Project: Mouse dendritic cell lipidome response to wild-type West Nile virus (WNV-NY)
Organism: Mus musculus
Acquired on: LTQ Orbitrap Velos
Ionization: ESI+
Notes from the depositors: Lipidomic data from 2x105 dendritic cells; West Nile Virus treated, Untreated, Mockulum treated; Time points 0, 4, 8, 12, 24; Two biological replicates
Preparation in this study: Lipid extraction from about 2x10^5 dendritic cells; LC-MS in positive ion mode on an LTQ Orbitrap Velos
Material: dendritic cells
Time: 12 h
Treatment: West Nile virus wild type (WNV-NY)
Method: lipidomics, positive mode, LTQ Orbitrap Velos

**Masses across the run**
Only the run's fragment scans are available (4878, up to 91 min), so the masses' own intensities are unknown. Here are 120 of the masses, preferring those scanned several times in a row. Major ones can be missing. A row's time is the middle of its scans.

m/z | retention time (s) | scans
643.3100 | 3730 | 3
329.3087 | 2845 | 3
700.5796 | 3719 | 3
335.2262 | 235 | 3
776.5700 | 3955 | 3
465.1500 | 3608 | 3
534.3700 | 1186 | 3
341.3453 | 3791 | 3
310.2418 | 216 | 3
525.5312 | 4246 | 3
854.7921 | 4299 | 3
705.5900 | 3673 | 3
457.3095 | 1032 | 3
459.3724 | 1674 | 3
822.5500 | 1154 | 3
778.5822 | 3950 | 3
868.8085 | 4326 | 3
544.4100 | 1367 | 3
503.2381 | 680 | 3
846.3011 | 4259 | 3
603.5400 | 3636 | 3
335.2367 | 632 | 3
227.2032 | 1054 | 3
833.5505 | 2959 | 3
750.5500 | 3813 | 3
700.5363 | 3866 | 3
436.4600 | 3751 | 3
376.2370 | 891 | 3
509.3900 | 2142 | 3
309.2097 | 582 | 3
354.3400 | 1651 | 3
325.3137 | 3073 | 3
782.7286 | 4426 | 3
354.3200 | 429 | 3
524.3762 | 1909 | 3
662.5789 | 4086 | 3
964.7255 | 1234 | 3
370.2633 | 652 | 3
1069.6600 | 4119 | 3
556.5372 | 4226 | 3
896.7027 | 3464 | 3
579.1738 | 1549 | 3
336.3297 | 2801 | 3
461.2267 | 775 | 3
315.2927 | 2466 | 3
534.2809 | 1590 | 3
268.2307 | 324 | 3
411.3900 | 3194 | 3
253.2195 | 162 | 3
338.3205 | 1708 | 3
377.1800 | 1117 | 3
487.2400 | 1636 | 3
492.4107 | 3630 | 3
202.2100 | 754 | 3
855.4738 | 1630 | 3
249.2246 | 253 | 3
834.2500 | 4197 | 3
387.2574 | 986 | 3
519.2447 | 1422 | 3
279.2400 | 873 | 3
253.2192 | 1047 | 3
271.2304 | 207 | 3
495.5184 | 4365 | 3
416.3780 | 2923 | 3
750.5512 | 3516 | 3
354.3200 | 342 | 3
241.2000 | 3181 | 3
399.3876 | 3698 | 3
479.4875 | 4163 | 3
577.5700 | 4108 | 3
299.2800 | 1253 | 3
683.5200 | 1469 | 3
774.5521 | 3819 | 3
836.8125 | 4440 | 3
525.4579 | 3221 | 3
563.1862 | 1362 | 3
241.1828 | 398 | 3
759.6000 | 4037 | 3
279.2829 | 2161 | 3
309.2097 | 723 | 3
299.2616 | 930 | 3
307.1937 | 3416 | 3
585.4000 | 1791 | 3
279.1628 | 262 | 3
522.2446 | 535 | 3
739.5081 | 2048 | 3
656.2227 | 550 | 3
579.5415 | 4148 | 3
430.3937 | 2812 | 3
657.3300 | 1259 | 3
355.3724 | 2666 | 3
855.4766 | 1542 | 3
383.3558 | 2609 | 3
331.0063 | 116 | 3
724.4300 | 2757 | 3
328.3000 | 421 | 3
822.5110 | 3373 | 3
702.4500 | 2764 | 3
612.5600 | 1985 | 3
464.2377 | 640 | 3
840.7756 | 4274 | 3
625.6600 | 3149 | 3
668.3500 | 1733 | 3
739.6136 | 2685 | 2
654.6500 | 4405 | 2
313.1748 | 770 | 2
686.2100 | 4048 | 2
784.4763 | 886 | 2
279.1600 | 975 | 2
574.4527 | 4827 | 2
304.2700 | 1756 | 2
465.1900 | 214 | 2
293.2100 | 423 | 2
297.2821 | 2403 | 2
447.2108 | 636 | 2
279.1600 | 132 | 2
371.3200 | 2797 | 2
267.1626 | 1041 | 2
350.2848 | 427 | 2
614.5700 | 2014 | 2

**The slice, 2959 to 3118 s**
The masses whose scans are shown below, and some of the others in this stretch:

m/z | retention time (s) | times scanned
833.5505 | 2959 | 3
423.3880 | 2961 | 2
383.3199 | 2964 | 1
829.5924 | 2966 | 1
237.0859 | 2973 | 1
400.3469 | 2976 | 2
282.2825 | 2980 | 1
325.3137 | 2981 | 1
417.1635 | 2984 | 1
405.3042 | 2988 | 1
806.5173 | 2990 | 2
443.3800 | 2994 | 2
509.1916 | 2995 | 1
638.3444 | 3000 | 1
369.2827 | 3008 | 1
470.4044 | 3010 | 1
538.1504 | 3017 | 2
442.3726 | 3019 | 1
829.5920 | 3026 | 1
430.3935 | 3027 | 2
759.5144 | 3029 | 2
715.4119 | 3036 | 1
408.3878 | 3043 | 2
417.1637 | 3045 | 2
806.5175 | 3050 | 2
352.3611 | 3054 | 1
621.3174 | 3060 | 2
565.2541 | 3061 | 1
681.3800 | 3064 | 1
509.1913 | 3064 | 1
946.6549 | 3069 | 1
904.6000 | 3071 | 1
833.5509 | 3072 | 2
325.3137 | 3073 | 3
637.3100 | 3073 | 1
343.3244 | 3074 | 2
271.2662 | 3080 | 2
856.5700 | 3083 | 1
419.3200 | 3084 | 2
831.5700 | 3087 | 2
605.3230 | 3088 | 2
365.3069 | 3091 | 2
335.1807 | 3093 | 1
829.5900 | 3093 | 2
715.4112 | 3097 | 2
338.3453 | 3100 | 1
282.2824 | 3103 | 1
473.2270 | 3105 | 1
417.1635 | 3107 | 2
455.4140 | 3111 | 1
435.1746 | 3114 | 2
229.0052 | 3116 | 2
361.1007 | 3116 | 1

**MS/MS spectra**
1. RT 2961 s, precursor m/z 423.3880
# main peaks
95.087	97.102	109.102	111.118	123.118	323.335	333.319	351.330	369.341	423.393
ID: Tentative composition C27H51O3+. Confidence 0.81.
Peak formulas, by exact mass: 423.393: C27H51O3+ (precursor); 369.341: C23H45O3+ (loss of C4H6); 351.330: C23H43O2+ (loss of C4H8O); 333.319: C23H41O+ (loss of C4H10O2); 323.335: C22H43O+ (loss of C5H8O2); 123.118: C9H15+; 111.118: C8H15+; 109.102: C8H13+; 97.102: C7H13+; 95.087: C7H11+

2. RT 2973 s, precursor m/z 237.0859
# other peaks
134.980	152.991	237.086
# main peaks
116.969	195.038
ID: Probably not a sample metabolite as such: calcium adduct ion, CaC8H21O3S+. Confidence 0.93.

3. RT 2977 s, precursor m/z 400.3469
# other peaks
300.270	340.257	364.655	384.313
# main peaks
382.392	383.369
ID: Tentative composition C23H46NO4+. Another ion of the same compound would help confirm this. Much of the strong signal is not assigned to this ion.

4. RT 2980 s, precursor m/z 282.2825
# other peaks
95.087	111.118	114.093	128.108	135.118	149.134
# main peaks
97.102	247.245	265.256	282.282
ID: A weak lead: FA 18:1 amide, C18H35NO, [M+H]+. Confidence 0.53.
Peak formulas, by exact mass: 282.282: C18H36NO+ (precursor); 265.256: C18H33O+ (loss of NH3); 247.245: C18H31+ (loss of H2O + NH3); 149.134: C11H17+; 135.118: C10H15+; 128.108: C7H14NO+ (loss of C11H22); 114.093: C6H12NO+ (loss of C12H24); 111.118: C8H15+ (loss of C10H21NO); 97.102: C7H13+ (loss of C11H23NO); 95.087: C7H11+ (loss of C11H25NO)

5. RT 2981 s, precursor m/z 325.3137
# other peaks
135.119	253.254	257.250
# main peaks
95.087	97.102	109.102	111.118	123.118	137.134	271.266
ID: Composition C21H41O2+; not identified further. Confidence 0.94.
Possible structures (probability): cyclobutyl heptadecanoate, CCCCCCCCCCCCCCCCC(=O)OC1CCC1 as [M+H]+: 0.18; CCCCCCCCCCCCCCCCC(=O)OC(C)C(C)O as [M+H-H2O]+: 0.03; not listed: 0.79
Peak formulas, by exact mass: 271.266: C17H35O2+ (loss of C4H6); 257.250: C16H33O2+ (loss of C5H8); 253.254: C17H33O+ (loss of C4H8O); 137.134: C10H17+ (loss of C11H24O2); 135.119: C10H15+; 123.118: C9H15+; 111.118: C8H15+; 109.102: C8H13+; 97.102: C7H13+; 95.087: C7H11+

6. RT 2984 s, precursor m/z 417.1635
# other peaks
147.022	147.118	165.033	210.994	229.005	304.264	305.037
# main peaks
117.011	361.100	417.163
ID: Tentatively CC(C)(C)c1ccc(OP2OCC3(COP(O)OC3)CO2)c(C(C)(C)C)c1 or a related isomer (C19H30O6P2, [M+H]+). Confidence 0.52.
Possible structures for C19H30O6P2 [M+H]+ (probability): CC(C)(C)c1ccc(OP2OCC3(COP(O)OC3)CO2)c(C(C)(C)C)c1: 0.35; CC(C)(C)c1cccc(C(C)(C)C)c1OP1OCC2(COP(O)OC2)CO1 (in silico): 0.03; not listed: 0.62
Peak formulas, by exact mass: 417.163: C19H31O6P2+ (precursor); 361.100: C15H23O6P2+ (loss of C4H8); 305.037: C11H15O6P2+ (loss of C8H16); 147.118: C11H15+; 147.022: C5H8O3P+

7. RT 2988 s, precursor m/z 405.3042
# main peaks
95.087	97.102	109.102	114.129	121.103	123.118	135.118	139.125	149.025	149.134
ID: Low-mass fragments fit 114.129 C7H16N+, 97.102 C7H13+.

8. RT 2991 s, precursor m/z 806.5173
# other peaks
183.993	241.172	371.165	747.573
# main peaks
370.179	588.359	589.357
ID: C48H69N3NaO6+; most likely C48H69N3O6 as [M+Na]+. No structure assigned. Confidence 0.75. Class: Benzene and substituted derivatives. This scan alone may not settle the call.
Peak formulas, by exact mass: 588.359: C37H47N3NaO2+

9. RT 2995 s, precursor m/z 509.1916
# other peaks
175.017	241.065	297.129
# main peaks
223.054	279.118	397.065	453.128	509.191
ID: Reads as metal adduct ion. Confidence 0.66.

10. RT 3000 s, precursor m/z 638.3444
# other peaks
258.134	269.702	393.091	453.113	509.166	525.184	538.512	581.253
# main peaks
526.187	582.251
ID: Tentative composition C33H54NO7P2+. Another ion of the same compound would help confirm this. Much of the strong signal is not assigned to this ion.

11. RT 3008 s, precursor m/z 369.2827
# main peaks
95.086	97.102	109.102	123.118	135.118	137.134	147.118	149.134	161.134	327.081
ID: Low-mass fragments fit 97.102 C7H13+.

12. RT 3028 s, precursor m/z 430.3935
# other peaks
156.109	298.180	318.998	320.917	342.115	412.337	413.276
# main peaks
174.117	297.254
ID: Composition C25H52NO4+; not identified further. This scan alone may not settle the call. Much of the strong signal is not assigned to this ion.

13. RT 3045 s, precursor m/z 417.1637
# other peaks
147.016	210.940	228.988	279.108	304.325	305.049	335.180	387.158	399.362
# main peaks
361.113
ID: Composition C19H31O6P2+; not identified further. This scan alone may not settle the call.

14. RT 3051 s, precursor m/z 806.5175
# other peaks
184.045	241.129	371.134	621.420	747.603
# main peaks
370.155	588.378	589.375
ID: C48H69N3NaO6+; most likely C48H69N3O6 as [M+Na]+. No structure assigned. This scan alone may not settle the call. Confidence 0.75.
Peak formulas, by exact mass: 371.134: C24H19O4+

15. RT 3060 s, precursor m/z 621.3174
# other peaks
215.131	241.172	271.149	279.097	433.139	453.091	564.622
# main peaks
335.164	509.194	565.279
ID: Composition C33H51O7P2+; not identified further. This scan alone may not settle the call.

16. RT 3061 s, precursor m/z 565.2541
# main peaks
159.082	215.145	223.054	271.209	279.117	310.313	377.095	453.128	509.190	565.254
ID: Tentative composition C29H43O7P2+. Confidence 0.58.
Peak formulas, by exact mass: 565.254: C29H43O7P2+ (precursor); 509.190: C25H35O7P2+ (loss of C4H8); 453.128: C21H27O7P2+ (loss of C8H16); 377.095: C15H23O7P2+ (loss of C14H20); 271.209: C19H27O+; 215.145: C15H19O+; 159.082: C11H11O+

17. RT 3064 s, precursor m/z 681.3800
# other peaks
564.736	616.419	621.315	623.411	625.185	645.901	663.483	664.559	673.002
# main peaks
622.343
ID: Unassigned.

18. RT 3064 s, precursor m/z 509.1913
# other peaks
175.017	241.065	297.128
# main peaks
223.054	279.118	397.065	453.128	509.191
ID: Reads as metal adduct ion. Confidence 0.66.

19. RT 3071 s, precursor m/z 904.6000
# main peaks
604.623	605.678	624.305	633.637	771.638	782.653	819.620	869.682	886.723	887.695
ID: Tentative composition C47H87NO13P+.

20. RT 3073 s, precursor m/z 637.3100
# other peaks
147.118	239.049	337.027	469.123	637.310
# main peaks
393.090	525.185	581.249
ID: Precursor loses C4H8 to 581.249. Ranked ion formulas (unconfirmed): C29H49O15+ 0.42.

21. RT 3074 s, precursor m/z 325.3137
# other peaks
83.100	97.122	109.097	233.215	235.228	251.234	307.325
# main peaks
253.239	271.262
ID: Composition C21H41O2+; not identified further. This scan alone may not settle the call.

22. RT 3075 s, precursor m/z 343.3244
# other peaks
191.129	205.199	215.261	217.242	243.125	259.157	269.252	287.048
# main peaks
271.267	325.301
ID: Tentative composition C21H43O3+. This scan alone may not settle the call. Much of the strong signal is not assigned to this ion.

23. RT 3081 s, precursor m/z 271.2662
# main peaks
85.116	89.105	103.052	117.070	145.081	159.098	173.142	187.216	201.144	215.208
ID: Composition C17H35O2+; not identified further. This scan alone may not settle the call. Much of the strong signal is not assigned to this ion.

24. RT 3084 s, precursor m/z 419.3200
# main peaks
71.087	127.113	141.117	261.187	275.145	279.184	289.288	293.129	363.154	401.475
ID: Tentative composition C26H43O4+. This scan alone may not settle the call. Much of the strong signal is not assigned to this ion.

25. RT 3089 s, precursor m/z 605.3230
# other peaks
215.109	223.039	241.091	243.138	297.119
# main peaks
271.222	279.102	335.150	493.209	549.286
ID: Composition C33H51O6P2+; not identified further. This scan alone may not settle the call.

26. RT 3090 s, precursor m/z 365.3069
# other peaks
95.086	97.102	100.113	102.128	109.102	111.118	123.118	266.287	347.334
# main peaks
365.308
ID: Tentative composition C23H41O3+. Confidence 0.67.
Peak formulas, by exact mass: 365.308: C23H41O3+ (precursor); 123.118: C9H15+; 111.118: C8H15+; 109.102: C8H13+; 97.102: C7H13+; 95.086: C7H11+

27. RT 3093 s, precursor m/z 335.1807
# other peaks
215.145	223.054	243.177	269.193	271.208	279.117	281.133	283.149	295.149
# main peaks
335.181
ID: Precursor loses C4H8 to 279.117. Ranked ion formulas (unconfirmed): C18H27N2O2S+ 0.16.

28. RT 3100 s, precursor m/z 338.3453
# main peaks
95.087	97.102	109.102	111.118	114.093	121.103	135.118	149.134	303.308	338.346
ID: A weak lead: FA 22:1 amide, C22H43NO, [M+H]+. Confidence 0.96.
Peak formulas, by exact mass: 338.346: C22H44NO+ (precursor); 303.308: C22H39+ (loss of H2O + NH3); 149.134: C11H17+; 135.118: C10H15+; 121.103: C9H13+; 114.093: C6H12NO+; 111.118: C8H15+; 109.102: C8H13+; 97.102: C7H13+; 95.087: C7H11+

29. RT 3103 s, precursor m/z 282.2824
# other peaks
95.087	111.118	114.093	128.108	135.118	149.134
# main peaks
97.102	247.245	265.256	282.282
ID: A weak lead: FA 18:1 amide, C18H35NO, [M+H]+. Confidence 0.53.
Peak formulas, by exact mass: 282.282: C18H36NO+ (precursor); 265.256: C18H33O+ (loss of NH3); 247.245: C18H31+ (loss of H2O + NH3); 149.134: C11H17+; 135.118: C10H15+; 128.108: C7H14NO+ (loss of C11H22); 114.093: C6H12NO+ (loss of C12H24); 111.118: C8H15+ (loss of C10H21NO); 97.102: C7H13+ (loss of C11H23NO); 95.087: C7H11+ (loss of C11H25NO)

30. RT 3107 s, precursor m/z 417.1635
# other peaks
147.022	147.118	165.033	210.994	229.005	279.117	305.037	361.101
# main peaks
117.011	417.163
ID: Tentatively CC(C)(C)c1ccc(OP2OCC3(COP(O)OC3)CO2)c(C(C)(C)C)c1 or a related isomer (C19H30O6P2, [M+H]+). Confidence 0.52.
Possible structures for C19H30O6P2 [M+H]+ (probability): CC(C)(C)c1ccc(OP2OCC3(COP(O)OC3)CO2)c(C(C)(C)C)c1: 0.35; CC(C)(C)c1cccc(C(C)(C)C)c1OP1OCC2(COP(O)OC2)CO1 (in silico): 0.03; not listed: 0.62
Peak formulas, by exact mass: 417.163: C19H31O6P2+ (precursor); 361.101: C15H23O6P2+ (loss of C4H8); 305.037: C11H15O6P2+ (loss of C8H16); 210.994: C5H9O5P2+; 147.118: C11H15+; 147.022: C5H8O3P+

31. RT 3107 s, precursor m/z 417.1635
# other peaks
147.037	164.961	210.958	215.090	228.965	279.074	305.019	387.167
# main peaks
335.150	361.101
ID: Tentatively CC(C)(C)c1ccc(OP2OCC3(COP(O)OC3)CO2)c(C(C)(C)C)c1 (C19H30O6P2, [M+H]+). This scan alone may not settle the call. Confidence 0.52.
Possible structures for C19H30O6P2 [M+H]+ (probability): CC(C)(C)c1ccc(OP2OCC3(COP(O)OC3)CO2)c(C(C)(C)C)c1: 0.52; not listed: 0.48
Peak formulas, by exact mass: 361.101: C15H23O6P2+ (loss of C4H8); 215.090: C17H11+; 210.958: C4H5O6P2+

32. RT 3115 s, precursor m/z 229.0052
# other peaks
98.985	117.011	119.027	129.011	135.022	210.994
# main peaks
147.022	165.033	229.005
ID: Tentative composition C5H11O6P2+. Confidence 0.58.
Possible structures for C5H10O6P2 [M+H]+ (probability): OP1OCC2(CO1)COP(O)OC2: 0.20; OP(O)OCC12COP(OC1)OC2: 0.09; O=P(O)(O)CC12COP(OC1)OC2: 0.03; not listed: 0.68
Peak formulas, by exact mass: 229.005: C5H11O6P2+ (precursor); 210.994: C5H9O5P2+ (loss of H2O); 147.022: C5H8O3P+ (loss of H3O3P); 135.022: C4H8O3P+ (loss of CH3O3P)

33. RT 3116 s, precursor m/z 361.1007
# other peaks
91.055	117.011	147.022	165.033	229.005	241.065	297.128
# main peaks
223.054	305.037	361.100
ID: Probably not a sample metabolite as such: calcium adduct ion, CaC17H21O6+. Confidence 0.58.

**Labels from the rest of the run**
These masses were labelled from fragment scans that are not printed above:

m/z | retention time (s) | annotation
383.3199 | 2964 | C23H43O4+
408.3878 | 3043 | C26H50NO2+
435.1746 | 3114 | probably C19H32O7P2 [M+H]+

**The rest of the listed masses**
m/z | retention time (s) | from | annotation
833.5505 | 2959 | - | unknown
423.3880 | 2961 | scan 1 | tentatively C27H51O3+
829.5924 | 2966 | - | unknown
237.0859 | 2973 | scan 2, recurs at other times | probably a calcium adduct ion (perhaps background, or a peak's tail)
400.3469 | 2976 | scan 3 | tentatively C23H46NO4+ (the spectrum may be mixed)
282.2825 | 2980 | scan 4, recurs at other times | tentatively FA 18:1 amide, C18H35NO [M+H]+, usually a lab contaminant (perhaps background, or a peak's tail)
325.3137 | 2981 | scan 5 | C21H41O2+
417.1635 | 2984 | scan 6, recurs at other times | tentatively CC(C)(C)c1ccc(OP2OCC3(COP(O)OC3)CO2)c(C(C)(C)C)c1 or an isomer, C19H30O6P2 [M+H]+, usually a lab contaminant (perhaps background, or a peak's tail)
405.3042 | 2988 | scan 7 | unknown
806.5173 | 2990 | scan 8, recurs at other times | probably C48H69N3O6 [M+Na]+ (perhaps background, or a peak's tail)
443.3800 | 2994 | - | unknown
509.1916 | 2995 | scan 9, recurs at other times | probably a metal adduct ion (perhaps background, or a peak's tail)
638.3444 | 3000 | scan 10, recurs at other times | tentatively C33H54NO7P2+ (the spectrum may be mixed) (perhaps background, or a peak's tail)
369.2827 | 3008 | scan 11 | unknown
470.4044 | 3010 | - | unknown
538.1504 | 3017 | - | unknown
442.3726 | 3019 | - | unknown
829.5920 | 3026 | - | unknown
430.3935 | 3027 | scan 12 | probably C25H52NO4+ (the spectrum may be mixed)
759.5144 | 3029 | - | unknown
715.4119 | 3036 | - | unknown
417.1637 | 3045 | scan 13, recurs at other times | probably C19H31O6P2+ (perhaps background, or a peak's tail)
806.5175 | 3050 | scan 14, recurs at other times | probably C48H69N3O6 [M+Na]+ (perhaps background, or a peak's tail)
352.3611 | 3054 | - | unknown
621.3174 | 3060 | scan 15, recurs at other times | probably C33H51O7P2+ (perhaps background, or a peak's tail)
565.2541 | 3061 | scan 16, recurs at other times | tentatively C29H43O7P2+ (perhaps background, or a peak's tail)
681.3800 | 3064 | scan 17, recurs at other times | unknown (perhaps background, or a peak's tail)
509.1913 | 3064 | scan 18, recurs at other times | probably a metal adduct ion (perhaps background, or a peak's tail)
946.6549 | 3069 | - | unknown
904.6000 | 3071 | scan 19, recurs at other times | tentatively C47H87NO13P+ (perhaps background, or a peak's tail)
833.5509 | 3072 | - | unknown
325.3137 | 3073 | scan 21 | probably C21H41O2+
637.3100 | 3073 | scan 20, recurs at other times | unknown (perhaps background, or a peak's tail)
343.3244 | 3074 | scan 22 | tentatively C21H43O3+ (the spectrum may be mixed)
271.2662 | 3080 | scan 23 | probably C17H35O2+ (the spectrum may be mixed)
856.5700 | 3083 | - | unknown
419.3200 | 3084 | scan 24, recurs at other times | tentatively C26H43O4+ (the spectrum may be mixed) (perhaps background, or a peak's tail)
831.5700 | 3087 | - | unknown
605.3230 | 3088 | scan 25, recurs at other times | probably C33H51O6P2+ (perhaps background, or a peak's tail)
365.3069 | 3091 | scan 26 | tentatively C23H41O3+
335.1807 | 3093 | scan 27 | unknown
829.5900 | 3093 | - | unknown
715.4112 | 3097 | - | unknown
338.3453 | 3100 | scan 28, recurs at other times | tentatively FA 22:1 amide, C22H43NO [M+H]+, usually a lab contaminant (perhaps background, or a peak's tail)
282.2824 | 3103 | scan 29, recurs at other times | tentatively FA 18:1 amide, C18H35NO [M+H]+, usually a lab contaminant (perhaps background, or a peak's tail)
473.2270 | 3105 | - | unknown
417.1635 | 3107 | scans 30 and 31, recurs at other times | tentatively CC(C)(C)c1ccc(OP2OCC3(COP(O)OC3)CO2)c(C(C)(C)C)c1 or an isomer, C19H30O6P2 [M+H]+, usually a lab contaminant (perhaps background, or a peak's tail)
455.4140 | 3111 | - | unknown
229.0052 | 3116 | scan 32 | tentatively C5H11O6P2+
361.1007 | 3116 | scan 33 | probably a calcium adduct ion